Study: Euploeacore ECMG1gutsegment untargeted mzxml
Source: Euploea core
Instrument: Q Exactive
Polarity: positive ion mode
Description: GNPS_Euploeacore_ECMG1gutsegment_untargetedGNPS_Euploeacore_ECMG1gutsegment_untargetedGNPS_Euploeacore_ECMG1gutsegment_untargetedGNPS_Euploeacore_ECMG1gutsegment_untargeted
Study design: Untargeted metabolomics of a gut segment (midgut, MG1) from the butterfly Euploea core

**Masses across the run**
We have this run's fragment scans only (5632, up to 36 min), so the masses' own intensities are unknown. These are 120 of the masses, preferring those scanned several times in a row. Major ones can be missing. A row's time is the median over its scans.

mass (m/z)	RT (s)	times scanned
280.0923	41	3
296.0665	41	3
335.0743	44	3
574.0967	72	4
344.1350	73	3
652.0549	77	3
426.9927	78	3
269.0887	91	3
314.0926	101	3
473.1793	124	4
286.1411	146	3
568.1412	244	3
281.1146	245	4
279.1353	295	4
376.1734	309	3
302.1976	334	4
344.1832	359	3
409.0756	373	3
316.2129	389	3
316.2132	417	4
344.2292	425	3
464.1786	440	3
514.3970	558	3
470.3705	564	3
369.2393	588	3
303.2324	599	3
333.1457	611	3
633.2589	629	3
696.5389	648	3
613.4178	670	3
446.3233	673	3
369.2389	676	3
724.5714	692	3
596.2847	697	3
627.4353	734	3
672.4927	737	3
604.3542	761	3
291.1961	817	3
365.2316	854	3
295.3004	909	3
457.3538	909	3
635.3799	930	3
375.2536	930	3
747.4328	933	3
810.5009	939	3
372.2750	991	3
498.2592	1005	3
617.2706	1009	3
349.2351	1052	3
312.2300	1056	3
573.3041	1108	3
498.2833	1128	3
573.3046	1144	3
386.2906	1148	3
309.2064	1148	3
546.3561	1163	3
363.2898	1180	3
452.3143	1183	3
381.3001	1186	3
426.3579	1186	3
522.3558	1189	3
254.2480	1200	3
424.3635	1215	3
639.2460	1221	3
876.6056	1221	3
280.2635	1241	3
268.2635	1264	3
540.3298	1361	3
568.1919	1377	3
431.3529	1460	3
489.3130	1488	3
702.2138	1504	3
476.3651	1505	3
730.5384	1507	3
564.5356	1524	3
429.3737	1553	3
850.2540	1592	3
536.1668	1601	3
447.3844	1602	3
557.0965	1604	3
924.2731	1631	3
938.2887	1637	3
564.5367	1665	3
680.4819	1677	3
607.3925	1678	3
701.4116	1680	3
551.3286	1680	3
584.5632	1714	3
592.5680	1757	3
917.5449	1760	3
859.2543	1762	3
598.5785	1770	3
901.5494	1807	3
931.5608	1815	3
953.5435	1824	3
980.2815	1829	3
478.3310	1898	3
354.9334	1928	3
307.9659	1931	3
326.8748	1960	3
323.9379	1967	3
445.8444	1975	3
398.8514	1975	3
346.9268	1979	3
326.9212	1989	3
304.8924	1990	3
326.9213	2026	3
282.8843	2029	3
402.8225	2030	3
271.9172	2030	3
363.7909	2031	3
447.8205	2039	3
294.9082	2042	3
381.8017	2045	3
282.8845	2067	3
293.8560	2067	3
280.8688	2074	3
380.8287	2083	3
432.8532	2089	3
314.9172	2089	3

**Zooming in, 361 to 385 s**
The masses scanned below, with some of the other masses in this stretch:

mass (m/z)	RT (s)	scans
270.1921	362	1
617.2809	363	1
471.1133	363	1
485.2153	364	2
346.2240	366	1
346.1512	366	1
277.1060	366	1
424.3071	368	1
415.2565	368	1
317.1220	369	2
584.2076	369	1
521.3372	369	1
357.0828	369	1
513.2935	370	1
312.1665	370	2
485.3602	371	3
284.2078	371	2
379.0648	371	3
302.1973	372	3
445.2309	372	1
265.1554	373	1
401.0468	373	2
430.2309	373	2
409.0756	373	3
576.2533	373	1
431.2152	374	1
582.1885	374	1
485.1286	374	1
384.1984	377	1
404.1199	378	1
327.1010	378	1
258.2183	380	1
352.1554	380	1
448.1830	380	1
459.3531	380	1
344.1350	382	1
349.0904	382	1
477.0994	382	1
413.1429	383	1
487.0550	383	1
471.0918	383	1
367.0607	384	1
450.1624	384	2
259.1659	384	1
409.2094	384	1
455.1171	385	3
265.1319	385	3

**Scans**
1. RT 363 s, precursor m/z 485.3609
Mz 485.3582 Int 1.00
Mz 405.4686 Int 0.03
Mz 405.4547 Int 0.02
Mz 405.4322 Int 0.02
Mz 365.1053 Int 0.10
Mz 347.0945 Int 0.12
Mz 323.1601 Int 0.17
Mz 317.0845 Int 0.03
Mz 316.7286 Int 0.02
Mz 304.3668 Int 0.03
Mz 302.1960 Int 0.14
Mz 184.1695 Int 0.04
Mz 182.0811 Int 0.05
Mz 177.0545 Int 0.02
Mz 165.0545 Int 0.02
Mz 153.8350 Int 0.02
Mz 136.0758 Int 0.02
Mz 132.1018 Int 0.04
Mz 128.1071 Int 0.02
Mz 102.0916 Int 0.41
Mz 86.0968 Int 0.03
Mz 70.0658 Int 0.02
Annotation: Tentatively CC1(C)CC(OC(=O)CCC(=O)OC2CC(C)(C)N(CCO)C(C)(C)C2)CC(C)(C)N1CCO (C26H48N2O6, [M+H]+). A better scan would help confirm this.
Fragment ions:
- 70.0658 C4H8N+
- 86.0968 C5H12N+
- 102.0916 C5H12NO+
- 128.1071 C7H14NO+
- 132.1018 C6H14NO2+
- 165.0545 C9H9O3+
- 177.0545 C10H9O3+
- 182.0811 C9H12NO3+
- 184.1695 C11H22NO+
- 302.1960 C15H28NO5+ (C11H21NO lost)
- 485.3582 C26H49N2O6+ (precursor)
Candidates for C26H48N2O6 [M+H]+, with the chance of each:
- CC1(C)CC(OC(=O)CCC(=O)OC2CC(C)(C)N(CCO)C(C)(C)C2)CC(C)(C)N1CCO: 55%
- CCON1C(C)(C)CC(OC(=O)CCC(=O)OC2CC(C)(C)N(OCC)C(C)(C)C2)CC1(C)C: 3%
- other: 42%

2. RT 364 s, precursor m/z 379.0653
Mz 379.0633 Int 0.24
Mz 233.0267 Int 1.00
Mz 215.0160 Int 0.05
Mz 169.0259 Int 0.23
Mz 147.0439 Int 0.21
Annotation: Tentatively Coumaroyl + C6H9O8, O=C(C=Cc1ccc(O)cc1)OC(C(=O)O)C(O)C(O)C(O)C(=O)O (C15H16O10, [M+Na]+).
Fragment ions:
- 147.0439 C9H7O2+
- 169.0259 C9H6NaO2+
- 215.0160 C6H8NaO7+ (C9H8O3 lost)
- 233.0267 C6H10NaO8+ (C9H6O2 lost)
- 379.0633 C15H16NaO10+ (precursor)
Candidates for C15H16O10 [M+Na]+, with the chance of each:
- Coumaroyl + C6H9O8, O=C(C=Cc1ccc(O)cc1)OC(C(=O)O)C(O)C(O)C(O)C(=O)O: 65%
- other: 35%

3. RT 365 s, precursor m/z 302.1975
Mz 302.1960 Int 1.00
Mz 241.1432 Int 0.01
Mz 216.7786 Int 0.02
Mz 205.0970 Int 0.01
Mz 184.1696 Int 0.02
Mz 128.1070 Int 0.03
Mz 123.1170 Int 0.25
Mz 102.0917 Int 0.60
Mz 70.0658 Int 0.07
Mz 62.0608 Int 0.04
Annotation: Tentatively CC1(C)CC(OC(=O)CCC(=O)O)CC(C)(C)N1CCO (C15H27NO5, [M+H]+).
Fragment ions:
- 62.0608 C2H8NO+
- 70.0658 C4H8N+
- 102.0917 C5H12NO+
- 123.1170 C9H15+ (C6H13NO5 lost)
- 128.1070 C7H14NO+ (C8H14O4 lost)
- 302.1960 C15H28NO5+ (precursor)
Candidates for C15H27NO5 [M+H]+, with the chance of each:
- CC1(C)CC(OC(=O)CCC(=O)O)CC(C)(C)N1CCO: 64%
- CC1(C)CC(O)CC(C)(C)N1CCOC(=O)CCC(=O)O: 5%
- CCON1C(C)(C)CC(OC(=O)CCC(=O)O)CC1(C)C: 4%
- CC(O)N1C(C)(C)CC(OC(=O)CCC(=O)O)CC1(C)C: 3%
- other: 24%

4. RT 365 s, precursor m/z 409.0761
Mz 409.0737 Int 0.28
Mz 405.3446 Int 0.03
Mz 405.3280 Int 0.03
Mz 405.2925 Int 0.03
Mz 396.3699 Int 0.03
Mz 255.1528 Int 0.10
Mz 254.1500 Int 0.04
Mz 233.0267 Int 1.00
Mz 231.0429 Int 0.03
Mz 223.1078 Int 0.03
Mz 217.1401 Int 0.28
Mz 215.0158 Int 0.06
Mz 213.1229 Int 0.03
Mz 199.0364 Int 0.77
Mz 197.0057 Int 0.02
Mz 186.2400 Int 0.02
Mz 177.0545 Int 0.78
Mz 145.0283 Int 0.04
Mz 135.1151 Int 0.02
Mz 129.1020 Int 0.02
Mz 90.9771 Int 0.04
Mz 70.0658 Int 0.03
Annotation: O-Feruloylgalactaric acid, COc1cc(C=CC(=O)OC(C(=O)O)C(O)C(O)C(O)C(=O)O)ccc1O or a close isomer (C16H18O11, [M+Na]+). Class: Organooxygen compounds.
Fragment ions:
- 145.0283 C9H5O2+
- 177.0545 C10H9O3+
- 199.0364 C10H8NaO3+
- 215.0158 C6H8NaO7+ (C10H10O4 lost)
- 233.0267 C6H10NaO8+ (C10H8O3 lost)
- 409.0737 C16H18NaO11+ (precursor)
Candidates for C16H18O11 [M+Na]+, with the chance of each:
- O-Feruloylgalactaric acid, COc1cc(C=CC(=O)OC(C(=O)O)C(O)C(O)C(O)C(=O)O)ccc1O: 40%
- other: 60%

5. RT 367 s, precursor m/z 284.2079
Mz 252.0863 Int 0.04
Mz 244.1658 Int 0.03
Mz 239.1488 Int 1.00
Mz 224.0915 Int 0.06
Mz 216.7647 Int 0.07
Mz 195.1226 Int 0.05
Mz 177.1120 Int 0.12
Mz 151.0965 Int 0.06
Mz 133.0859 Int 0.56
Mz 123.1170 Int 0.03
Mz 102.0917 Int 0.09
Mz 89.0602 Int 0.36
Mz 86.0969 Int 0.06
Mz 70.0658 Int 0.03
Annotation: Tentatively 3,6,9,12,15-Pentaoxaheptadecan-1-ol, CCOCCOCCOCCOCCOCCO (C12H26O6, [M+NH4]+). Class: Organooxygen compounds.
Fragment ions:
- 89.0602 C4H9O2+
- 133.0859 C6H13O3+
- 151.0965 C6H15O4+ (C6H15NO2 lost)
- 195.1226 C8H19O5+ (C4H11NO lost)
- 239.1488 C10H23O6+ (C2H7N lost)
Candidates for C12H26O6 [M+NH4]+, with the chance of each:
- 3,6,9,12,15-Pentaoxaheptadecan-1-ol, CCOCCOCCOCCOCCOCCO: 53%
- other: 47%

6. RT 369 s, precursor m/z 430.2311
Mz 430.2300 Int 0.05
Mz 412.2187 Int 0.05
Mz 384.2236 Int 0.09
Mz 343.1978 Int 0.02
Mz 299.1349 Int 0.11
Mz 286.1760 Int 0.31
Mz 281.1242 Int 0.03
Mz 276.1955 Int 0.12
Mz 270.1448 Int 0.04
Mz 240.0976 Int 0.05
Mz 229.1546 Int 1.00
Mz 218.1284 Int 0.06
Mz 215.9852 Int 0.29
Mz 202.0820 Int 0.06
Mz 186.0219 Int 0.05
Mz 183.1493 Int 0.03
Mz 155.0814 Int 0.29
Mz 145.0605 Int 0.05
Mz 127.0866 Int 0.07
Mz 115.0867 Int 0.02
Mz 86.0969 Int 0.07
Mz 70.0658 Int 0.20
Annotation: Ion C18H32N5O7+, likely [M+H]+ of C18H31N5O7; structure open. Class: Polypeptides.
Fragment ions:
- 70.0658 C4H8N+
- 86.0969 C5H12N+
- 127.0866 C6H11N2O+
- 145.0605 C5H9N2O3+
- 155.0814 C7H11N2O2+
- 202.0820 C7H12N3O4+
- 218.1284 C12H16N3O+
- 229.1546 C11H21N2O3+
- 240.0976 C10H14N3O4+ (C8H18N2O3 lost)
- 286.1760 C13H24N3O4+ (C5H8N2O3 lost)
- 299.1349 C12H19N4O5+ (C6H13NO2 lost)
- 384.2236 C17H30N5O5+ (CH2O2 lost)
- 412.2187 C18H30N5O6+ (H2O lost)
- 430.2300 C18H32N5O7+ (precursor)

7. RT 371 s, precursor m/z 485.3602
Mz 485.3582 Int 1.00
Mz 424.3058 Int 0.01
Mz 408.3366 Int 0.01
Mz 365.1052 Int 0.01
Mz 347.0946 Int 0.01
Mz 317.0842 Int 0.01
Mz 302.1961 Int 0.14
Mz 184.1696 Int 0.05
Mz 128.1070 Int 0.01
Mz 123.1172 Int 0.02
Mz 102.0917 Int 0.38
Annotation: [M+H]+ of C26H48N2O6, probably CC1(C)CC(OC(=O)CCC(=O)OC2CC(C)(C)N(CCO)C(C)(C)C2)CC(C)(C)N1CCO. Class: Piperidines.
Fragment ions:
- 102.0917 C5H12NO+
- 123.1172 C9H15+
- 184.1696 C11H22NO+ (piece *C1CC(C)(C)N(CCO)C(C)(C)C1)
- 302.1961 C15H28NO5+ (piece *OC(=O)CCC(=O)OC1CC(C)(C)N(CCO)C(C)(C)C1)
- 485.3582 C26H49N2O6+ (precursor)
Candidates for C26H48N2O6 [M+H]+, with the chance of each:
- CC1(C)CC(OC(=O)CCC(=O)OC2CC(C)(C)N(CCO)C(C)(C)C2)CC(C)(C)N1CCO: 71%
- CCON1C(C)(C)CC(OC(=O)CCC(=O)OC2CC(C)(C)N(OCC)C(C)(C)C2)CC1(C)C: 4%
- other: 25%

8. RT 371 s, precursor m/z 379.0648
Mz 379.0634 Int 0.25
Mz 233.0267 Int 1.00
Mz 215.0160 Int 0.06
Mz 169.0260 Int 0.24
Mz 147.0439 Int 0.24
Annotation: Tentatively Coumaroyl + C6H9O8, O=C(C=Cc1ccc(O)cc1)OC(C(=O)O)C(O)C(O)C(O)C(=O)O (C15H16O10, [M+Na]+).
Fragment ions:
- 147.0439 C9H7O2+
- 169.0260 C9H6NaO2+
- 215.0160 C6H8NaO7+ (C9H8O3 lost)
- 233.0267 C6H10NaO8+ (C9H6O2 lost)
- 379.0634 C15H16NaO10+ (precursor)
Candidates for C15H16O10 [M+Na]+, with the chance of each:
- Coumaroyl + C6H9O8, O=C(C=Cc1ccc(O)cc1)OC(C(=O)O)C(O)C(O)C(O)C(=O)O: 66%
- other: 34%

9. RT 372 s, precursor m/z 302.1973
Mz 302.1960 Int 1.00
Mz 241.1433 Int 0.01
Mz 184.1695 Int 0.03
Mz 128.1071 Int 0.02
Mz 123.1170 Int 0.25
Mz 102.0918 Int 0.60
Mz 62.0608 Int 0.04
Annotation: Tentatively CC1(C)CC(OC(=O)CCC(=O)O)CC(C)(C)N1CCO (C15H27NO5, [M+H]+).
Fragment ions:
- 62.0608 C2H8NO+
- 102.0918 C5H12NO+
- 123.1170 C9H15+ (C6H13NO5 lost)
- 184.1695 C11H22NO+ (C4H6O4 lost)
- 302.1960 C15H28NO5+ (precursor)
Candidates for C15H27NO5 [M+H]+, with the chance of each:
- CC1(C)CC(OC(=O)CCC(=O)O)CC(C)(C)N1CCO: 65%
- CC1(C)CC(O)CC(C)(C)N1CCOC(=O)CCC(=O)O: 5%
- CCON1C(C)(C)CC(OC(=O)CCC(=O)O)CC1(C)C: 4%
- CC(O)N1C(C)(C)CC(OC(=O)CCC(=O)O)CC1(C)C: 3%
- other: 23%

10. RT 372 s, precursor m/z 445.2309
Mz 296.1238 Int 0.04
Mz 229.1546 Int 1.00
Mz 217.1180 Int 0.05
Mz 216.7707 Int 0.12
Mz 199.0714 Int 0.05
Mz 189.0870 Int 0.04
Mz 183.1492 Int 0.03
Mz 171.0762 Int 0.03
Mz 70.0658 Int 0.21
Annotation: Best ion formula, uncertain: C19H33N4O8+.
Fragment ions:
- 70.0658 C4H8N+
- 189.0870 C7H13N2O4+
- 199.0714 C8H11N2O4+
- 217.1180 C9H17N2O4+
- 229.1546 C11H21N2O3+

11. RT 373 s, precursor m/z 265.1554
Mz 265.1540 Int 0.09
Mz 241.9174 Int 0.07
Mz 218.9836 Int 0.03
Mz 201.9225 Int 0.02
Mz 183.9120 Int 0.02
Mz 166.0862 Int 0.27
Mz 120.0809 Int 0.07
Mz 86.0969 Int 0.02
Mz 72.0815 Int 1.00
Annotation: Level 2: Valylphenylalanine | C14H20N2O3 | [M+H]+ | CC(C)C(N)C(=O)NC(Cc1ccccc1)C(=O)O. Class: Organic acids and derivatives / Carboxylic acids and derivatives.
Fragment ions:
- 72.0815 C4H10N+ valine immonium
- 120.0809 C8H10N+ phenylalanine immonium
- 166.0862 C9H12NO2+ (piece *NC(Cc1ccccc1)C(=O)O)
- 265.1540 C14H21N2O3+ (precursor)

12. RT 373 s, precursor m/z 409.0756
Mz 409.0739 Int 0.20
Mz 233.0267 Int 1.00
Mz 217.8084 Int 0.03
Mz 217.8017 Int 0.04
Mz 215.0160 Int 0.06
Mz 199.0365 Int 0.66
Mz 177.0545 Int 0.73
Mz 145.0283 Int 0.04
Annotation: O-Feruloylgalactaric acid, COc1cc(C=CC(=O)OC(C(=O)O)C(O)C(O)C(O)C(=O)O)ccc1O or a close isomer (C16H18O11, [M+Na]+). Class: Organooxygen compounds.
Fragment ions:
- 145.0283 C9H5O2+
- 177.0545 C10H9O3+
- 199.0365 C10H8NaO3+
- 215.0160 C6H8NaO7+ (C10H10O4 lost)
- 233.0267 C6H10NaO8+ (C10H8O3 lost)
- 409.0739 C16H18NaO11+ (precursor)
Candidates for C16H18O11 [M+Na]+, with the chance of each:
- O-Feruloylgalactaric acid, COc1cc(C=CC(=O)OC(C(=O)O)C(O)C(O)C(O)C(=O)O)ccc1O: 41%
- other: 59%

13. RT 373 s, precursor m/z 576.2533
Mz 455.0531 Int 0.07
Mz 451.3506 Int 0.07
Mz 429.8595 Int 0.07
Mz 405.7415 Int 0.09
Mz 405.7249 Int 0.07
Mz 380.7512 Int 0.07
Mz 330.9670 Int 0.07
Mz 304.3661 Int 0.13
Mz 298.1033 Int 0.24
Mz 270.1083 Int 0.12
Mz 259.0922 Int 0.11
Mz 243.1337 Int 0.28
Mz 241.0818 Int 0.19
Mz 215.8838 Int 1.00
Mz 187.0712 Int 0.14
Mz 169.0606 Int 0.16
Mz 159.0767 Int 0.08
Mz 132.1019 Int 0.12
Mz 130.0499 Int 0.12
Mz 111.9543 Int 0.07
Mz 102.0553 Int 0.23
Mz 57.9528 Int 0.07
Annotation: By mass alone: 169.0606 C7H9N2O3+, 159.0767 C6H11N2O3+, 130.0499 C5H8NO3+, 102.0553 C4H8NO2+.

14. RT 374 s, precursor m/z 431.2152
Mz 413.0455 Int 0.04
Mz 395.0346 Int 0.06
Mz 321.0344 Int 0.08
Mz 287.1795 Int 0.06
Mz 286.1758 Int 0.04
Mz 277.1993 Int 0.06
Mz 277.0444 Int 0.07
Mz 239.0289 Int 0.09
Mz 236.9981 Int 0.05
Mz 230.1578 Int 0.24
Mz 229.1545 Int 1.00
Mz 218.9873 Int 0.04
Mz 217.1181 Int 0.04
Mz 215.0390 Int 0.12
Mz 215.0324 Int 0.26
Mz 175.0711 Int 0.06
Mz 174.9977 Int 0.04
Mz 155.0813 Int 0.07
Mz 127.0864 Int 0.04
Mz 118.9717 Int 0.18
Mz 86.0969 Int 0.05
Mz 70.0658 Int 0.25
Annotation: By mass alone: 86.0969 C5H12N+, 70.0658 C4H8N+.

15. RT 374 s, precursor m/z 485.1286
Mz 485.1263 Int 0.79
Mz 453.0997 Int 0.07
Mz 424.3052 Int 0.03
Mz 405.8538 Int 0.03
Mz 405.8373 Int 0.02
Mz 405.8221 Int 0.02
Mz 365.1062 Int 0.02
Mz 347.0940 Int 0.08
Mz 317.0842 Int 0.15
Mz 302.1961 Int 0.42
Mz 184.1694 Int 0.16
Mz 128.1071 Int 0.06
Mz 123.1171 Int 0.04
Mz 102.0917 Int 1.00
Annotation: Best ion formula, uncertain: C19H26NaO13+. This ion alone may not settle the call.

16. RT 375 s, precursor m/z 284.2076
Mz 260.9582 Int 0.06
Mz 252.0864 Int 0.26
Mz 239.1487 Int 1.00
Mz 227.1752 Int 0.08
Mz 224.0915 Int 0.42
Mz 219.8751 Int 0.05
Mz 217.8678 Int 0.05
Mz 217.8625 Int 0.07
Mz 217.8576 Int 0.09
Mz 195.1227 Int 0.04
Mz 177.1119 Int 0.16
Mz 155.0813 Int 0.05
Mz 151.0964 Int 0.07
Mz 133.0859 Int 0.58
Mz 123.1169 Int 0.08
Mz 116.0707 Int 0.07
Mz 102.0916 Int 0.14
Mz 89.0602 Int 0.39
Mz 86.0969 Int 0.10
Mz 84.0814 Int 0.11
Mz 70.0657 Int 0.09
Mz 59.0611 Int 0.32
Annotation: Ion C12H30NO6+, likely [M+NH4]+ of C12H26O6; structure open. Class: Organooxygen compounds. A better scan would help confirm this.
Fragment ions:
- 89.0602 C4H9O2+
- 123.1169 C9H15+
- 133.0859 C6H13O3+
- 151.0964 C6H15O4+ (C6H15NO2 lost)
- 195.1227 C8H19O5+ (C4H11NO lost)
- 239.1487 C10H23O6+ (C2H7N lost)
Candidates for C12H26O6 [M+NH4]+, with the chance of each:
- 3,6,9,12,15-Pentaoxaheptadecan-1-ol, CCOCCOCCOCCOCCOCCO: 44%
- other: 56%

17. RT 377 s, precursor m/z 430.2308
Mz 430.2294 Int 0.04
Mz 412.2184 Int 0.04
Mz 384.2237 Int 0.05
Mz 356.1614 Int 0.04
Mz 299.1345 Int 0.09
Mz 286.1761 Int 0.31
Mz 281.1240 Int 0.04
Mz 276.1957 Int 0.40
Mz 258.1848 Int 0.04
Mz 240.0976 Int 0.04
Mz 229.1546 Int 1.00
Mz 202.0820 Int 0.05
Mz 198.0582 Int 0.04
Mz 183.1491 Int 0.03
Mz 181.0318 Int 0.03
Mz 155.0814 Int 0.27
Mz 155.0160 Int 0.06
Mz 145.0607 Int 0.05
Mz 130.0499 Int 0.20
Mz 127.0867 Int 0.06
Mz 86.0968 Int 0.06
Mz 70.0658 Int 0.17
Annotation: Ion C18H32N5O7+, likely [M+H]+ of C18H31N5O7; structure open. Class: Polypeptides.
Fragment ions:
- 70.0658 C4H8N+
- 86.0968 C5H12N+
- 127.0867 C6H11N2O+
- 130.0499 C5H8NO3+
- 145.0607 C5H9N2O3+
- 155.0814 C7H11N2O2+
- 202.0820 C7H12N3O4+
- 229.1546 C11H21N2O3+
- 286.1761 C13H24N3O4+ (C5H8N2O3 lost)
- 299.1345 C12H19N4O5+ (C6H13NO2 lost)
- 384.2237 C17H30N5O5+ (CH2O2 lost)
- 430.2294 C18H32N5O7+ (precursor)

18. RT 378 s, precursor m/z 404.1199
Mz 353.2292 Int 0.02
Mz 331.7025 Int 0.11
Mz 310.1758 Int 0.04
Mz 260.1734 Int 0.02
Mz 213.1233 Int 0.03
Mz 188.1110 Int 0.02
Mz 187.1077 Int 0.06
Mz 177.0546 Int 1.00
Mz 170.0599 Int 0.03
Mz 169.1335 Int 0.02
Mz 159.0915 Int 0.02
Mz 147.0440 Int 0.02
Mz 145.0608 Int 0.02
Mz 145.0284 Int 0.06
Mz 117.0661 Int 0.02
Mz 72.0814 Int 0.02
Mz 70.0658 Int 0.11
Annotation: This mass peaks at the same time as that of scan 4, and together they fit one molecule, C16H18O11, as [M+Na]+ there and [M+NH4]+ here. [M+NH4]+ of C16H18O11, probably O-Feruloylgalactaric acid, COc1cc(C=CC(=O)OC(C(=O)O)C(O)C(O)C(O)C(=O)O)ccc1O. Class: Organooxygen compounds. This ion alone may not settle the call.
Fragment ions:
- 145.0284 C9H5O2+
- 177.0546 C10H9O3+ feruloyl acylium

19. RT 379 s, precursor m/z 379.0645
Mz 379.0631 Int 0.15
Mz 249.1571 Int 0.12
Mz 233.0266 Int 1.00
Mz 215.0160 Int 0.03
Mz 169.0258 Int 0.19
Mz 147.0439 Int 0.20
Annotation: Tentatively Coumaroyl + C6H9O8, O=C(C=Cc1ccc(O)cc1)OC(C(=O)O)C(O)C(O)C(O)C(=O)O (C15H16O10, [M+Na]+). A better scan would help confirm this.
Fragment ions:
- 147.0439 C9H7O2+
- 169.0258 C9H6NaO2+
- 233.0266 C6H10NaO8+ (C9H6O2 lost)
- 379.0631 C15H16NaO10+ (precursor)
Candidates for C15H16O10 [M+Na]+, with the chance of each:
- Coumaroyl + C6H9O8, O=C(C=Cc1ccc(O)cc1)OC(C(=O)O)C(O)C(O)C(O)C(=O)O: 59%
- other: 41%

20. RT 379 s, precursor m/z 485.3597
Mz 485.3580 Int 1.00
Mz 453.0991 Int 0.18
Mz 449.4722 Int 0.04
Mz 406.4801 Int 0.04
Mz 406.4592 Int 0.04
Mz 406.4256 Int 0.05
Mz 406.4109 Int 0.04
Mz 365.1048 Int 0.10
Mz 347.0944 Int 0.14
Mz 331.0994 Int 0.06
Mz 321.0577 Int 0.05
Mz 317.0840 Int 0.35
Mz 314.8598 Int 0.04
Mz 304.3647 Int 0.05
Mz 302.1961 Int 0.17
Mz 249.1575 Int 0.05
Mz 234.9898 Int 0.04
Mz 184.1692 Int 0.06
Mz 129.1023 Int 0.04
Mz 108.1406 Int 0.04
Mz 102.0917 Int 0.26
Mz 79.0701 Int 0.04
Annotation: Composition C26H49N2O6+; not identified further. A better scan would help confirm this.

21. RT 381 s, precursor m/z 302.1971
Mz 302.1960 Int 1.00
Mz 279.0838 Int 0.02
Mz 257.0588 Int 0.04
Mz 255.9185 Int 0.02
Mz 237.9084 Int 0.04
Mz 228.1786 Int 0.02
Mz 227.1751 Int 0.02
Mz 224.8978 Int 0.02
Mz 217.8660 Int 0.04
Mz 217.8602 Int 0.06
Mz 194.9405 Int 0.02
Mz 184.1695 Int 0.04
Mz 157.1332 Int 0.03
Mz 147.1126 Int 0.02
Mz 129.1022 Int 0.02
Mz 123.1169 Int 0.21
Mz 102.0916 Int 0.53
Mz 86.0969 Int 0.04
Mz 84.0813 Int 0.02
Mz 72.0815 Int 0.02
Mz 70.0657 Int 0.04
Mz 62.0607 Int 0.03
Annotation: Tentatively CC1(C)CC(OC(=O)CCC(=O)O)CC(C)(C)N1CCO (C15H27NO5, [M+H]+). A better scan would help confirm this.
Fragment ions:
- 62.0607 C2H8NO+
- 70.0657 C4H8N+
- 84.0813 C5H10N+
- 86.0969 C5H12N+
- 102.0916 C5H12NO+
- 123.1169 C9H15+ (C6H13NO5 lost)
- 184.1695 C11H22NO+ (C4H6O4 lost)
- 302.1960 C15H28NO5+ (precursor)
Candidates for C15H27NO5 [M+H]+, with the chance of each:
- CC1(C)CC(OC(=O)CCC(=O)O)CC(C)(C)N1CCO: 57%
- CC1(C)CC(O)CC(C)(C)N1CCOC(=O)CCC(=O)O: 4%
- CCON1C(C)(C)CC(OC(=O)CCC(=O)O)CC1(C)C: 3%
- CC(O)N1C(C)(C)CC(OC(=O)CCC(=O)O)CC1(C)C: 3%
- other: 33%

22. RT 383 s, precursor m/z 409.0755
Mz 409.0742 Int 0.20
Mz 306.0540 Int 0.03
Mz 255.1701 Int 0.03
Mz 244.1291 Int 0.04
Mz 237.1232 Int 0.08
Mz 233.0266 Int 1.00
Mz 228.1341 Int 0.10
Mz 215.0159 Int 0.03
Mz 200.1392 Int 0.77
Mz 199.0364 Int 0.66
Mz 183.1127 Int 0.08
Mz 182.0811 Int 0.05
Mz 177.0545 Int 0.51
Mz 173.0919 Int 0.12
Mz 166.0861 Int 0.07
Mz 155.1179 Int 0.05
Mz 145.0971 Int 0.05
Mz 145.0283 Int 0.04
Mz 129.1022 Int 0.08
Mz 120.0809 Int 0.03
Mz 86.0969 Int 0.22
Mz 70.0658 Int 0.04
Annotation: Formula candidates: C12H18N4O10P+ 0.44. By mass alone: 173.0919 C7H13N2O3+, 86.0969 C5H12N+.

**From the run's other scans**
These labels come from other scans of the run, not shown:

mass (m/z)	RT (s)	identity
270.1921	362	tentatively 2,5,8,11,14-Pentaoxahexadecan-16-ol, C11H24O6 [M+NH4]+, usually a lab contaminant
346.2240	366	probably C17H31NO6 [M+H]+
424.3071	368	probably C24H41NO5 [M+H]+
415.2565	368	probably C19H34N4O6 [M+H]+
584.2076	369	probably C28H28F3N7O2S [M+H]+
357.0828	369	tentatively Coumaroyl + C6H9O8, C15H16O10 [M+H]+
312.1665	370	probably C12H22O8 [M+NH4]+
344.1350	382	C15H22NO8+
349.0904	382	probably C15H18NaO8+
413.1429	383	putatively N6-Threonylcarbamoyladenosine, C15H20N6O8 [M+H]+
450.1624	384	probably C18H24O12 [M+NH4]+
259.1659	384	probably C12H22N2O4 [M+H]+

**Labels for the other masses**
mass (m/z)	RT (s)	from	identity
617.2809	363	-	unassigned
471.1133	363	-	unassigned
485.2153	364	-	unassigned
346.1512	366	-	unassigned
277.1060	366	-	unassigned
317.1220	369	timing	probably [M+Na]+ of the molecule that gives 312.1665 (C12H22O8)
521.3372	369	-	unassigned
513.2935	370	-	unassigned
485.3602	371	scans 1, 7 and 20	likely CC1(C)CC(OC(=O)CCC(=O)OC2CC(C)(C)N(CCO)C(C)(C)C2)CC(C)(C)N1CCO, C26H48N2O6 [M+H]+, usually a lab contaminant
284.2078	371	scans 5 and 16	tentatively 3,6,9,12,15-Pentaoxaheptadecan-1-ol, C12H26O6 [M+NH4]+, usually a lab contaminant
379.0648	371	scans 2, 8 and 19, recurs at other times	tentatively Coumaroyl + C6H9O8, C15H16O10 [M+Na]+ (perhaps background, or a peak's tail)
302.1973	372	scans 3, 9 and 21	tentatively CC1(C)CC(OC(=O)CCC(=O)O)CC(C)(C)N1CCO, C15H27NO5 [M+H]+, usually a lab contaminant
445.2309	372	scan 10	tentatively C19H33N4O8+
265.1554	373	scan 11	putatively Valylphenylalanine, C14H20N2O3 [M+H]+
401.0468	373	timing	probably [M+2Na-H]+ of the molecule that gives 357.0828 (tentatively Coumaroyl + C6H9O8)
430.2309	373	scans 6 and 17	probably C18H31N5O7 [M+H]+
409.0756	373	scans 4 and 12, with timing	probably [M+Na]+ of the molecule that gives 404.1199 (likely O-Feruloylgalactaric acid)
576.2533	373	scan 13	unassigned
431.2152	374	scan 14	unassigned
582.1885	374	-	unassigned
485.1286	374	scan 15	tentatively C19H26NaO13+
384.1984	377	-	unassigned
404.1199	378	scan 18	likely O-Feruloylgalactaric acid, C16H18O11 [M+NH4]+
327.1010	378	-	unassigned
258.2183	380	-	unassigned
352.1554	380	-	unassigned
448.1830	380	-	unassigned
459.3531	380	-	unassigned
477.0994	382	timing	probably [M+2Na-H]+ of the molecule that gives 450.1624 (C18H24O12)
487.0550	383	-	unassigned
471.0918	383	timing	probably [M+K]+ of the molecule that gives 450.1624 (C18H24O12)
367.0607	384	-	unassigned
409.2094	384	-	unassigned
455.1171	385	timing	probably [M+Na]+ of the molecule that gives 450.1624 (C18H24O12)
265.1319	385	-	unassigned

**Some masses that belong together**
- At 369 s, 2 masses probably come from one molecule, tentatively Coumaroyl + C6H9O8 (C15H16O10): 357.0828 [M+H]+ and 401.0468 [M+2Na-H]+.
- At 370 s, 2 masses probably come from one molecule, C12H22O8: 312.1665 [M+NH4]+ and 317.1220 [M+Na]+.
- At 378 s, 2 masses probably come from one molecule, likely O-Feruloylgalactaric acid (C16H18O11): 404.1199 [M+NH4]+ and 409.0756 [M+Na]+.
- At 384 s, 4 masses probably come from one molecule, C18H24O12: 450.1624 [M+NH4]+, 455.1171 [M+Na]+, 471.0918 [M+K]+ and 477.0994 [M+2Na-H]+.